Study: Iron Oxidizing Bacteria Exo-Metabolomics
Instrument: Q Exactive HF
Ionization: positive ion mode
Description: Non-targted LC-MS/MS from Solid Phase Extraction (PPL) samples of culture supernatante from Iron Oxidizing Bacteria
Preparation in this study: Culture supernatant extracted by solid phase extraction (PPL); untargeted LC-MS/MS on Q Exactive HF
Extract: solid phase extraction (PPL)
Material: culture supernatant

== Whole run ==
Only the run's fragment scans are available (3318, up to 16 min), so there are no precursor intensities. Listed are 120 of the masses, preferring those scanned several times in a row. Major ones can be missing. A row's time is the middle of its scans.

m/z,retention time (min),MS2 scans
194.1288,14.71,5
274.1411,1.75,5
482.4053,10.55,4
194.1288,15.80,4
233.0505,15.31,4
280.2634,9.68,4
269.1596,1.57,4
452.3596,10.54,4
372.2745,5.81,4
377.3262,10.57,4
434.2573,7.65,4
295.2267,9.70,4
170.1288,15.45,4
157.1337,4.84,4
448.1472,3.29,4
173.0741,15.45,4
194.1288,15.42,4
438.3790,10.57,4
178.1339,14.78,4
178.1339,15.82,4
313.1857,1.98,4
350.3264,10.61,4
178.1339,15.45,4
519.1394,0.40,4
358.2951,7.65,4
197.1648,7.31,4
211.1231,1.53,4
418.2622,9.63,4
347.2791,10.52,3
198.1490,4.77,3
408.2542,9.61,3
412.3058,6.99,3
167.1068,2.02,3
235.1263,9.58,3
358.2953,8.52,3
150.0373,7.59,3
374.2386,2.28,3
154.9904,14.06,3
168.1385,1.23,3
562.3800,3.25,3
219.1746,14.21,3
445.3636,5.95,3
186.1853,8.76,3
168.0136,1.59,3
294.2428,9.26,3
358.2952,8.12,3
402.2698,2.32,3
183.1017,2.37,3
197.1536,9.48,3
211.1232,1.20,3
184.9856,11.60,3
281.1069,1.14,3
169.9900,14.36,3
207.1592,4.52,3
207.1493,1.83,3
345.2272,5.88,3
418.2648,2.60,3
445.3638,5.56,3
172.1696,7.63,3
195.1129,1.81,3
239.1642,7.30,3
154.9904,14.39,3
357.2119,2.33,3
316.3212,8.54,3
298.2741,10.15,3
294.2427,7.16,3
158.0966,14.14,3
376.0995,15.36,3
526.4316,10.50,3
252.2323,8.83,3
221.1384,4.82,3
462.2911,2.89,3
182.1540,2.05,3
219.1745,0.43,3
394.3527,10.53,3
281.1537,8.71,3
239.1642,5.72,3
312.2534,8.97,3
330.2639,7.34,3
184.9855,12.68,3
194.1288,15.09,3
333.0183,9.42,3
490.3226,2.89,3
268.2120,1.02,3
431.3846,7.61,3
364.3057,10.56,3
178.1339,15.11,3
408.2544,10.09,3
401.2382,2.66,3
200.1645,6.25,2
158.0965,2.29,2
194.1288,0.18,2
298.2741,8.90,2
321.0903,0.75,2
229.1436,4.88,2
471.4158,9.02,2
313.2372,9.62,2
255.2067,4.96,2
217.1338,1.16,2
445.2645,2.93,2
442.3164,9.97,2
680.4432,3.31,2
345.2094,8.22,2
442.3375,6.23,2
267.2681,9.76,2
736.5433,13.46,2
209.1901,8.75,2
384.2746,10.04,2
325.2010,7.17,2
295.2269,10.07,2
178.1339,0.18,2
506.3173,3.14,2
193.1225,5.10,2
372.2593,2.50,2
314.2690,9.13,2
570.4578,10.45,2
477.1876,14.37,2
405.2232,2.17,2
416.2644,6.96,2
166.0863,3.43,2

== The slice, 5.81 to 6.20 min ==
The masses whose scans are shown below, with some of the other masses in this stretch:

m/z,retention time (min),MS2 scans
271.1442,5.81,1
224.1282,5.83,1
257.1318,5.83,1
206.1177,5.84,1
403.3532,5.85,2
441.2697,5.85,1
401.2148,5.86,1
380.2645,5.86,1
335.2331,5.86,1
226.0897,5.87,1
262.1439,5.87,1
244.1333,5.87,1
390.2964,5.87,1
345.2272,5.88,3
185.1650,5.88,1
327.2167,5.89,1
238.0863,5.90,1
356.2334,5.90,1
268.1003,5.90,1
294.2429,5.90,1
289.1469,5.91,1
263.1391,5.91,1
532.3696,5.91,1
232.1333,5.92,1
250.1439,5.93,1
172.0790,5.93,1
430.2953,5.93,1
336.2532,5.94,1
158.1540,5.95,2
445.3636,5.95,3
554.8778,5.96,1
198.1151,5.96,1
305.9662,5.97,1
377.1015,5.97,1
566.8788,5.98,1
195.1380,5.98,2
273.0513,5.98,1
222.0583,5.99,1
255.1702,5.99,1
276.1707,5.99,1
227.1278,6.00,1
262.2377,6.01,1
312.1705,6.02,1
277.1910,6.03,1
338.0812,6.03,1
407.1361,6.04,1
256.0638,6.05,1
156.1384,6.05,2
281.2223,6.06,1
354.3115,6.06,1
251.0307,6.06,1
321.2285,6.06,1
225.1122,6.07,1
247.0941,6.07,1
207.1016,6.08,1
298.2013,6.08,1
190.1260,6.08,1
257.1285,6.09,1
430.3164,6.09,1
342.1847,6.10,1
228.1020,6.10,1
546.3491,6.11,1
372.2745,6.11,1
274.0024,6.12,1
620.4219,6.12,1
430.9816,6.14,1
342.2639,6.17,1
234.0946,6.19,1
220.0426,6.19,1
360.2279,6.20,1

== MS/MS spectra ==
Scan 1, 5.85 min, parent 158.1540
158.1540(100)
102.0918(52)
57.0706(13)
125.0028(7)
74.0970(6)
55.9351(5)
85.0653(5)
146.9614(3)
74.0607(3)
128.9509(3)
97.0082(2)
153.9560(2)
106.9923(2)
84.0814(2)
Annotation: The ion is C9H20NO+. Estimated probability 1.00.
Assigned peaks: 158.1540 C9H20NO+ precursor; 102.0918 C5H12NO+; 85.0653 C5H9O+; 74.0970 C4H12N+; 74.0607 C3H8NO+; 57.0706 C4H9+

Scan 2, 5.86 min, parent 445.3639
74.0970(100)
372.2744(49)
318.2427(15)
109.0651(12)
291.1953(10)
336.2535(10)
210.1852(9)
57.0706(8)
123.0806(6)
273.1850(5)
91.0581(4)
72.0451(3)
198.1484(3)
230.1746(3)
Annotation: Low-mass fragments fit 123.0806 C8H11O+, 109.0651 C7H9O+, 74.0970 C4H12N+.

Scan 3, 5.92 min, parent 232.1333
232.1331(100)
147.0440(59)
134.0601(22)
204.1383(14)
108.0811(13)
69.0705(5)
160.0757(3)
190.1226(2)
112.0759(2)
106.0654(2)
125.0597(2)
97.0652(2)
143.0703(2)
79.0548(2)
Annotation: The ion is C14H18NO2+. Estimated probability 1.00.
Assigned peaks: 232.1331 C14H18NO2+ precursor; 204.1383 C13H18NO+; 190.1226 C12H16NO+; 160.0757 C10H10NO+; 147.0440 C9H7O2+; 134.0601 C8H8NO+; 112.0759 C6H10NO+; 108.0811 C7H10N+; 69.0705 C5H9+

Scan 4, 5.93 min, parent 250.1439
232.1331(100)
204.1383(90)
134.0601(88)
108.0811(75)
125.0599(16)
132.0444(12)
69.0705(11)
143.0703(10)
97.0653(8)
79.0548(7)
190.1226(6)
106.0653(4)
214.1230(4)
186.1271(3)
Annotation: The ion is C14H20NO3+. Estimated probability 1.00.
Assigned peaks: 232.1331 C14H18NO2+; 204.1383 C13H18NO+; 190.1226 C12H16NO+; 143.0703 C7H11O3+; 134.0601 C8H8NO+; 132.0444 C8H6NO+; 125.0599 C7H9O2+; 108.0811 C7H10N+; 106.0653 C7H8N+; 97.0653 C6H9O+; 79.0548 C6H7+; 69.0705 C5H9+

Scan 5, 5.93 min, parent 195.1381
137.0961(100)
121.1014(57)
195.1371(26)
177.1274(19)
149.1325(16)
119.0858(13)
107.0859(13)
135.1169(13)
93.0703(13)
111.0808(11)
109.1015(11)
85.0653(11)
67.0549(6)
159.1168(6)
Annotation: The ion is C12H19O2+. Estimated probability 1.00.
Assigned peaks: 195.1371 C12H19O2+ precursor; 177.1274 C12H17O+; 159.1168 C12H15+; 149.1325 C11H17+; 137.0961 C9H13O+; 135.1169 C10H15+; 121.1014 C9H13+; 119.0858 C9H11+; 111.0808 C7H11O+; 109.1015 C8H13+; 107.0859 C8H11+; 93.0703 C7H9+; 85.0653 C5H9O+; 67.0549 C5H7+
Possible structures for C12H18O2 [M+H]+ (probability): 3,4,4-trimethyl-5-(2-oxopropyl)cyclohex-2-en-1-one, CC(=O)CC1CC(=O)C=C(C)C1(C)C 11%; 7,7-dimethyl-1-(2-oxopropyl)bicyclo[2.2.1]heptan-2-one, CC(=O)CC12CCC(CC1=O)C2(C)C 7%; not listed 82%

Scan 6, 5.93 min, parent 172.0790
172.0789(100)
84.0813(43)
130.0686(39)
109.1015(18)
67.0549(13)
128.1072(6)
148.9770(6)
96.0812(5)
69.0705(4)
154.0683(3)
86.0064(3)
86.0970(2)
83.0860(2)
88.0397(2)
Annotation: The ion is C8H14NOS+. Estimated probability 0.96.
Assigned peaks: 172.0789 C8H14NOS+ precursor; 154.0683 C8H12NS+; 130.0686 C6H12NS+; 128.1072 C7H14NO+; 109.1015 C8H13+; 96.0812 C6H10N+; 86.0970 C5H12N+; 86.0064 C3H4NS+; 84.0813 C5H10N+; 83.0860 C6H11+; 69.0705 C5H9+; 67.0549 C5H7+

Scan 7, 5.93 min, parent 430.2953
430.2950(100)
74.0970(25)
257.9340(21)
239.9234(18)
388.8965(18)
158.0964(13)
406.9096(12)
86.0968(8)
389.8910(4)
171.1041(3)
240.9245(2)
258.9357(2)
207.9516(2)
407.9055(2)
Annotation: Tentative composition C26H40NO4+.

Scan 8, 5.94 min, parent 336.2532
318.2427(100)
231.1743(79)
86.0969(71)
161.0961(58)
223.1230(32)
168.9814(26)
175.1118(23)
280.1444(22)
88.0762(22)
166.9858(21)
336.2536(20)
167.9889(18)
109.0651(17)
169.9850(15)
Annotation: C20H34NO3+; most likely C20H33NO3 as [M+H]+. No structure assigned. Estimated probability 0.84.
Assigned peaks: 336.2536 C20H34NO3+ precursor; 231.1743 C16H23O+; 175.1118 C12H15O+; 161.0961 C11H13O+; 109.0651 C7H9O+; 88.0762 C4H10NO+; 86.0969 C5H12N+

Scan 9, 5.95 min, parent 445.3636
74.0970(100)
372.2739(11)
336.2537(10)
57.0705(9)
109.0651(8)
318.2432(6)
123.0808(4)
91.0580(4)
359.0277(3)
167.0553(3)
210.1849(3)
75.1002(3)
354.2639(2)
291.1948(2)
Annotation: Candidate ion formulas, none certain: C24H49N2O5+ 0.49. Low-mass fragments fit 109.0651 C7H9O+, 74.0970 C4H12N+, 57.0705 C4H9+.

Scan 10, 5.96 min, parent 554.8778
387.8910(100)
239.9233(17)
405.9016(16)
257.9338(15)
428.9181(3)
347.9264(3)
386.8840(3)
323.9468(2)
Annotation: Reads as inorganic or metal-containing ion. Estimated probability 0.80.

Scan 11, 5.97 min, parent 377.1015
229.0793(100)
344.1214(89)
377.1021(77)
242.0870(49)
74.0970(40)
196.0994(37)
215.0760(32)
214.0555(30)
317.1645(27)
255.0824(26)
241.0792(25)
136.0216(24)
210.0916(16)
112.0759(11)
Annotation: Low-mass fragments fit 112.0759 C6H10NO+, 74.0970 C4H12N+.

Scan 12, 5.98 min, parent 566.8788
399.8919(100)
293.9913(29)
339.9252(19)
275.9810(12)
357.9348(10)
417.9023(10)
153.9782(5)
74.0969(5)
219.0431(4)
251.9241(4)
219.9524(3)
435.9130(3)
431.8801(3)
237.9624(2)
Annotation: Reads as inorganic or metal-containing ion. Estimated probability 0.65.

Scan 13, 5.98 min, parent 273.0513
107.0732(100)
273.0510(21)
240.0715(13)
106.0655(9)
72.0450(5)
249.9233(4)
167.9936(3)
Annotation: C14H13N2S2+; most likely C14H12N2S2 as [M+H]+. No structure assigned. Estimated probability 0.97.
Assigned peaks: 273.0510 C14H13N2S2+ precursor; 240.0715 C14H12N2S+•; 107.0732 C7H9N+•; 106.0655 C7H8N+

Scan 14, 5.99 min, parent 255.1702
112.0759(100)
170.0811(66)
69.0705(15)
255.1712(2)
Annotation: Tentative composition C13H23N2O3+. Estimated probability 0.65.
Assigned peaks: 255.1712 C13H23N2O3+ precursor; 170.0811 C8H12NO3+; 112.0759 C6H10NO+; 69.0705 C5H9+
Possible structures for C13H22N2O3 [M+H]+ (probability): O=C(COC(=O)N1CCCCC1)N1CCCCC1 (in silico) 16%; not listed 84%

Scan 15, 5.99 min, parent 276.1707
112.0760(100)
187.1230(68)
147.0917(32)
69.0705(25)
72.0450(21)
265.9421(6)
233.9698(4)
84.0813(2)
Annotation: Low-mass fragments fit 147.0917 C9H11N2+, 112.0760 C6H10NO+, 72.0450 C3H6NO+, 69.0705 C5H9+.

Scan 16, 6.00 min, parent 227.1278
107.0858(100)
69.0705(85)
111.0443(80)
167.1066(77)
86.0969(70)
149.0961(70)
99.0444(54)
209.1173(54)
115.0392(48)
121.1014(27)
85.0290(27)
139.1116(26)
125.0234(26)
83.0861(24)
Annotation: Precursor loses H2O to 209.1173, C2H4O2 to 167.1066. Low-mass fragments fit 149.0961 C10H13O+, 125.0234 C6H5O3+, 121.1014 C9H13+, 115.0392 C5H7O3+, 111.0443 C6H7O2+, 107.0858 C8H11+, 99.0444 C5H7O2+, 86.0969 C5H12N+, 85.0290 C4H5O2+, 83.0861 C6H11+, 69.0705 C5H9+.

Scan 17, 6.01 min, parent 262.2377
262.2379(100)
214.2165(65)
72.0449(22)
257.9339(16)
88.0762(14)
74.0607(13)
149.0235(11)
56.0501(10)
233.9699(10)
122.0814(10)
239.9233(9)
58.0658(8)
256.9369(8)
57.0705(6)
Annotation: C14H32NO3+; most likely C14H31NO3 as [M+H]+. No structure assigned. Estimated probability 0.79.
Assigned peaks: 262.2379 C14H32NO3+ precursor; 214.2165 C13H28NO+; 122.0814 C4H12NO3+; 88.0762 C4H10NO+; 74.0607 C3H8NO+; 72.0449 C3H6NO+; 58.0658 C3H8N+; 57.0705 C4H9+; 56.0501 C3H6N+

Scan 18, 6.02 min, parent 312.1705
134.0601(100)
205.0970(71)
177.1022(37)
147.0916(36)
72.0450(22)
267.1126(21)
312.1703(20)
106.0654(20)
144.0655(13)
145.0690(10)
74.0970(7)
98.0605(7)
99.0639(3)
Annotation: The ion is C18H22N3O2+. Estimated probability 0.93.
Assigned peaks: 312.1703 C18H22N3O2+ precursor; 205.0970 C11H13N2O2+; 177.1022 C10H13N2O+; 147.0916 C9H11N2+; 134.0601 C8H8NO+; 106.0654 C7H8N+; 98.0605 C5H8NO+; 74.0970 C4H12N+; 72.0450 C3H6NO+

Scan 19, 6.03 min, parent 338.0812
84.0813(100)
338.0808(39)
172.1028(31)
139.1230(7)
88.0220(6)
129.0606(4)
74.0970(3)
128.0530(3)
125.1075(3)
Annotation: Low-mass fragments fit 84.0813 C5H10N+.

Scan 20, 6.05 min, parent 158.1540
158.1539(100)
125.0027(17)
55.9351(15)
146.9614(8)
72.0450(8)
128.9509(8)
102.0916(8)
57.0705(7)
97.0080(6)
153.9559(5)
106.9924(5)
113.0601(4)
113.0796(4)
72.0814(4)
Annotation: C9H20NO+; most likely C9H19NO as [M+H]+. No structure assigned.

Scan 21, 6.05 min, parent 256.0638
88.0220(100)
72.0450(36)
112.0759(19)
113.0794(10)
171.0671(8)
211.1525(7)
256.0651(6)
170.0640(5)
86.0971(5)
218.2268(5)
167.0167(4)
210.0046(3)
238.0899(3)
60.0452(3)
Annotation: Candidate ion formulas, none certain: C11H14NO4S+ 0.84. Top candidate: [M+H]+ of C11H13NO4S. Assuming C11H14NO4S+: peaks explained: 170.0640 C8H12NOS+, 167.0167 C8H7O2S+, 112.0759 C6H10NO+, 88.0220 C3H6NS+, 72.0450 C3H6NO+.

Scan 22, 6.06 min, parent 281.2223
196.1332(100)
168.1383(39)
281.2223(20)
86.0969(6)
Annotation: C16H29N2O2+; most likely C16H28N2O2 as [M+H]+. No structure assigned. Estimated probability 0.92.
Assigned peaks: 281.2223 C16H29N2O2+ precursor; 196.1332 C11H18NO2+; 168.1383 C10H18NO+; 86.0969 C5H12N+
Possible structures for C16H28N2O2 [M+H]+ (probability): 1,6-di(piperidin-1-yl)hexane-1,6-dione, O=C(CCCCC(=O)N1CCCCC1)N1CCCCC1 49%; 3-methyl-1,5-di(piperidin-1-yl)pentane-1,5-dione, CC(CC(=O)N1CCCCC1)CC(=O)N1CCCCC1 13%; not listed 38%

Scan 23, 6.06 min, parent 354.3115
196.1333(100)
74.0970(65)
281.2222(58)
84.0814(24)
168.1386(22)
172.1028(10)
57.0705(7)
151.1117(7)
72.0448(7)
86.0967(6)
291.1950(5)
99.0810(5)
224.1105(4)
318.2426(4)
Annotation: Low-mass fragments fit 168.1386 C10H18NO+, 86.0967 C5H12N+, 84.0814 C5H10N+, 74.0970 C4H12N+, 72.0448 C3H6NO+, 57.0705 C4H9+.

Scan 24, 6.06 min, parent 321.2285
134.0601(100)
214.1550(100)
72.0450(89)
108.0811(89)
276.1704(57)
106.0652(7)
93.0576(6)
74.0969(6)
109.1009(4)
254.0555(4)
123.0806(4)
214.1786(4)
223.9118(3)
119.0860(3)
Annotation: Precursor loses C2H7N to 276.1704. Low-mass fragments fit 134.0601 C8H8NO+, 108.0811 C7H10N+, 106.0652 C7H8N+, 74.0969 C4H12N+, 72.0450 C3H6NO+.

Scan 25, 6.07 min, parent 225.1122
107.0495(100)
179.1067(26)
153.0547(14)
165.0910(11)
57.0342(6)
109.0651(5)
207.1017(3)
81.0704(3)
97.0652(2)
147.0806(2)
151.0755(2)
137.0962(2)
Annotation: C12H17O4+; most likely C12H16O4 as [M+H]+. No structure assigned. Estimated probability 0.96.
Assigned peaks: 179.1067 C11H15O2+; 165.0910 C10H13O2+; 153.0547 C8H9O3+; 109.0651 C7H9O+; 107.0495 C7H7O+; 57.0342 C3H5O+

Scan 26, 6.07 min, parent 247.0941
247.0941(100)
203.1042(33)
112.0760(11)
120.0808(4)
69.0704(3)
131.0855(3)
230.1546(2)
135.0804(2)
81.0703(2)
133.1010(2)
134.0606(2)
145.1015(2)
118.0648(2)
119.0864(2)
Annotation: Elutes with scan 25, and the two masses fit one molecule, C12H16O4, as [M+H]+ there and [M+Na]+ here. Without that clue: Precursor loses CO2 to 203.1042. Low-mass fragments fit 145.1015 C11H13+, 131.0855 C10H11+, 112.0760 C6H10NO+, 81.0703 C6H9+, 69.0704 C5H9+.

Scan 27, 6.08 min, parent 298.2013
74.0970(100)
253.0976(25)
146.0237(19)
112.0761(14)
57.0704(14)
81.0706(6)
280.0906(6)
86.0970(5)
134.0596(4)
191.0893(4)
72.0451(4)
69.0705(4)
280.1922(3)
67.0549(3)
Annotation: The ion is C16H28NO4+. Estimated probability 0.99.
Assigned peaks: 134.0596 C8H8NO+; 112.0761 C6H10NO+; 86.0970 C5H12N+; 81.0706 C6H9+; 74.0970 C4H12N+; 57.0704 C4H9+

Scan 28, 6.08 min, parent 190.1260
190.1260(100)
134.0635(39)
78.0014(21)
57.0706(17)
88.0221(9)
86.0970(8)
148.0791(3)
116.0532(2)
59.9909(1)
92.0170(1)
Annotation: C9H20NOS+; most likely C9H19NOS as [M+H]+. No structure assigned. Estimated probability 0.86.
Assigned peaks: 190.1260 C9H20NOS+ precursor; 148.0791 C6H14NOS+; 134.0635 C5H12NOS+; 88.0221 C3H6NS+; 86.0970 C5H12N+; 78.0014 CH4NOS+; 57.0706 C4H9+

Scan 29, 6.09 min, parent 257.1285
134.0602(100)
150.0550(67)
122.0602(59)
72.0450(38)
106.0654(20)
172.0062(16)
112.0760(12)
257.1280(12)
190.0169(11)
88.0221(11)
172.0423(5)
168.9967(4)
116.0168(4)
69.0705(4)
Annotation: The ion is C15H17N2O2+. Estimated probability 1.00.
Assigned peaks: 257.1280 C15H17N2O2+ precursor; 150.0550 C8H8NO2+; 134.0602 C8H8NO+; 122.0602 C7H8NO+; 112.0760 C6H10NO+; 106.0654 C7H8N+; 72.0450 C3H6NO+

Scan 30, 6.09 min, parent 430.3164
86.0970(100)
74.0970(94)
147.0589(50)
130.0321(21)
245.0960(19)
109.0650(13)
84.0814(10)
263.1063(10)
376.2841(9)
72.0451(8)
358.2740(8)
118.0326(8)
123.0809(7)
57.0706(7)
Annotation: Tentative composition C23H44NO6+. Estimated probability 0.54.
Assigned peaks: 123.0809 C8H11O+; 109.0650 C7H9O+; 86.0970 C5H12N+; 84.0814 C5H10N+; 74.0970 C4H12N+; 72.0451 C3H6NO+; 57.0706 C4H9+

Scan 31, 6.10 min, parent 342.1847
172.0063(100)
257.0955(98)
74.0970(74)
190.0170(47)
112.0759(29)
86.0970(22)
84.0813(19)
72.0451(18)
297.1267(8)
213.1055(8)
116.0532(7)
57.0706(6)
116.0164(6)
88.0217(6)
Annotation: Tentative composition C16H28N3O3S+. Estimated probability 0.61.
Assigned peaks: 297.1267 C14H21N2O3S+; 257.0955 C11H17N2O3S+; 213.1055 C10H17N2OS+; 172.0063 C6H6NO3S+; 116.0532 C5H10NS+; 116.0164 C4H6NOS+; 112.0759 C6H10NO+; 88.0217 C3H6NS+; 86.0970 C5H12N+; 84.0813 C5H10N+; 74.0970 C4H12N+; 72.0451 C3H6NO+; 57.0706 C4H9+

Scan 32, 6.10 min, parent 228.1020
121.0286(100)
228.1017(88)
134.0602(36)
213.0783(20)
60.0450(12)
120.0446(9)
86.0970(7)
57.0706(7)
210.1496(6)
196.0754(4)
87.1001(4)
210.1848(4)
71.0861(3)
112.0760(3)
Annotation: C14H14NO2+; most likely C14H13NO2 as [M+H]+. No structure assigned. Estimated probability 0.84.
Assigned peaks: 228.1017 C14H14NO2+ precursor; 213.0783 C13H11NO2+•; 196.0754 C13H10NO+; 134.0602 C8H8NO+; 121.0286 C7H5O2+; 120.0446 C7H6NO+; 60.0450 C2H6NO+; 57.0706 C4H9+

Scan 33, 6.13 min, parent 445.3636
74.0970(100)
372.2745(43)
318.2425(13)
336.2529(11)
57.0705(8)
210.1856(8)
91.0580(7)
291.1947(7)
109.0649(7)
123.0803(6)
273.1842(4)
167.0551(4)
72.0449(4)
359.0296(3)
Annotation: Candidate ion formulas, none certain: C24H49N2O5+ 0.60. Assuming C24H49N2O5+: fragment formulas: 372.2745 C20H38NO5+, 210.1856 C13H24NO+, 123.0803 C8H11O+, 109.0649 C7H9O+, 74.0970 C4H12N+, 57.0705 C4H9+.

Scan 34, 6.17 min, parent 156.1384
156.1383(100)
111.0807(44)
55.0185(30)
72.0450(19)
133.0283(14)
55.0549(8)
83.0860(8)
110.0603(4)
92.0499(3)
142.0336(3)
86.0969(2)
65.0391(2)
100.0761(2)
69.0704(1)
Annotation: C9H18NO+; most likely C9H17NO as [M+H]+. No structure assigned. Estimated probability 0.97.
Assigned peaks: 156.1383 C9H18NO+ precursor; 111.0807 C7H11O+; 86.0969 C5H12N+; 83.0860 C6H11+; 72.0450 C3H6NO+; 65.0391 C5H5+; 55.0549 C4H7+; 55.0185 C3H3O+
Possible structures for C9H17NO [M+H]+ (probability): N,N-dimethylhept-2-enamide, CCCCC=CC(=O)N(C)C 34%; not listed 66%

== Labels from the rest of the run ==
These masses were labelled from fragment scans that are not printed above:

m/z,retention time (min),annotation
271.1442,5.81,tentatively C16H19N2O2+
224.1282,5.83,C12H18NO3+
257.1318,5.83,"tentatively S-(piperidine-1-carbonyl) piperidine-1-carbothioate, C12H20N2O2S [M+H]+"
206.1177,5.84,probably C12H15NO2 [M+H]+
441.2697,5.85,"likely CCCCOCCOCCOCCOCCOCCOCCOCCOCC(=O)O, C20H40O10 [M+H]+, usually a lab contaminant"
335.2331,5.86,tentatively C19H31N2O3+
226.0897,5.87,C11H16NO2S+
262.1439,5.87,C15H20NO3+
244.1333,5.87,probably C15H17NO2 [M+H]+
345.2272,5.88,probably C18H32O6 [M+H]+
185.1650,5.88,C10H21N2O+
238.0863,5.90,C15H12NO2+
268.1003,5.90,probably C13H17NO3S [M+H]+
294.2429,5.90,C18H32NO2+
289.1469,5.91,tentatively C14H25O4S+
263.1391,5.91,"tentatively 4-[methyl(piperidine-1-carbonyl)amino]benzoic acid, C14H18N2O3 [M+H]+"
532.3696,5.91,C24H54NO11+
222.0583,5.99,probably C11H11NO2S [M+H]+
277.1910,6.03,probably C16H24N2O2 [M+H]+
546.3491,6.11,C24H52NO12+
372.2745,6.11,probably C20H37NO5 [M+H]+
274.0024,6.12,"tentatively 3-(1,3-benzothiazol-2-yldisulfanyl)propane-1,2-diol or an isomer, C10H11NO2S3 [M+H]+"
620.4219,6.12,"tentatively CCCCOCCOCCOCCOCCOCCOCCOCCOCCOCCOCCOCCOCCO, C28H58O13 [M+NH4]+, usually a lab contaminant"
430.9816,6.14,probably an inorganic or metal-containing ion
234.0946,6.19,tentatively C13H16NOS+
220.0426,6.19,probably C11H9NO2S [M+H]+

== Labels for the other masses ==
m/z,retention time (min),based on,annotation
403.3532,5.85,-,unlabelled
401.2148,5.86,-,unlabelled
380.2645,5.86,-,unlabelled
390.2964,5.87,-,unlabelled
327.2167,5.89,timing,probably [M+H-H2O]+ of the molecule that gives 345.2272 (C18H32O6)
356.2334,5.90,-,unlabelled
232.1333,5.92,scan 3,C14H18NO2+
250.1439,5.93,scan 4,C14H20NO3+
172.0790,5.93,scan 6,C8H14NOS+
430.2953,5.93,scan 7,tentatively C26H40NO4+
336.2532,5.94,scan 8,probably C20H33NO3 [M+H]+
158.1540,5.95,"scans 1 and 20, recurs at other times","probably C9H19NO [M+H]+ (perhaps background, or a peak's tail)"
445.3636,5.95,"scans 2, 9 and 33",unlabelled
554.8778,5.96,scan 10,probably an inorganic or metal-containing ion
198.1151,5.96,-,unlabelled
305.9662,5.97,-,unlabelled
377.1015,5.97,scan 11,unlabelled
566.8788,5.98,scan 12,probably an inorganic or metal-containing ion
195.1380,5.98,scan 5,C12H19O2+
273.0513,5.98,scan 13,probably C14H12N2S2 [M+H]+
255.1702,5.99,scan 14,tentatively C13H23N2O3+
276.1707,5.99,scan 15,unlabelled
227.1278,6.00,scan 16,unlabelled
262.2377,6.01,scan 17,probably C14H31NO3 [M+H]+
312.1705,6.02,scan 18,C18H22N3O2+
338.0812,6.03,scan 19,unlabelled
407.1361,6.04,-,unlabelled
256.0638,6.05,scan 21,unlabelled
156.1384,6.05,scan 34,probably C9H17NO [M+H]+
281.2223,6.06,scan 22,probably C16H28N2O2 [M+H]+
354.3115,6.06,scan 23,unlabelled
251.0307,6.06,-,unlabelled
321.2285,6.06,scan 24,unlabelled
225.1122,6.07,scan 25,probably C12H16O4 [M+H]+
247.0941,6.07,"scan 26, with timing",probably [M+Na]+ of the molecule that gives 225.1122 (C12H16O4)
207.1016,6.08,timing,probably [M+H-H2O]+ of the molecule that gives 225.1122 (C12H16O4)
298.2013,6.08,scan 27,C16H28NO4+
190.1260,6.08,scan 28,probably C9H19NOS [M+H]+
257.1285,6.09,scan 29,C15H17N2O2+
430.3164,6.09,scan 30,tentatively C23H44NO6+
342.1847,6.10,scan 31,tentatively C16H28N3O3S+
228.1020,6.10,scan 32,probably C14H13NO2 [M+H]+
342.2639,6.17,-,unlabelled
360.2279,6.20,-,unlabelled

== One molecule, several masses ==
- At 5.88 min, 2 masses probably come from one molecule, C18H32O6: 345.2272 [M+H]+ and 327.2167 [M+H-H2O]+.
- At 6.07 min, 3 masses probably come from one molecule, C12H16O4: 225.1122 [M+H]+, 247.0941 [M+Na]+ and 207.1016 [M+H-H2O]+.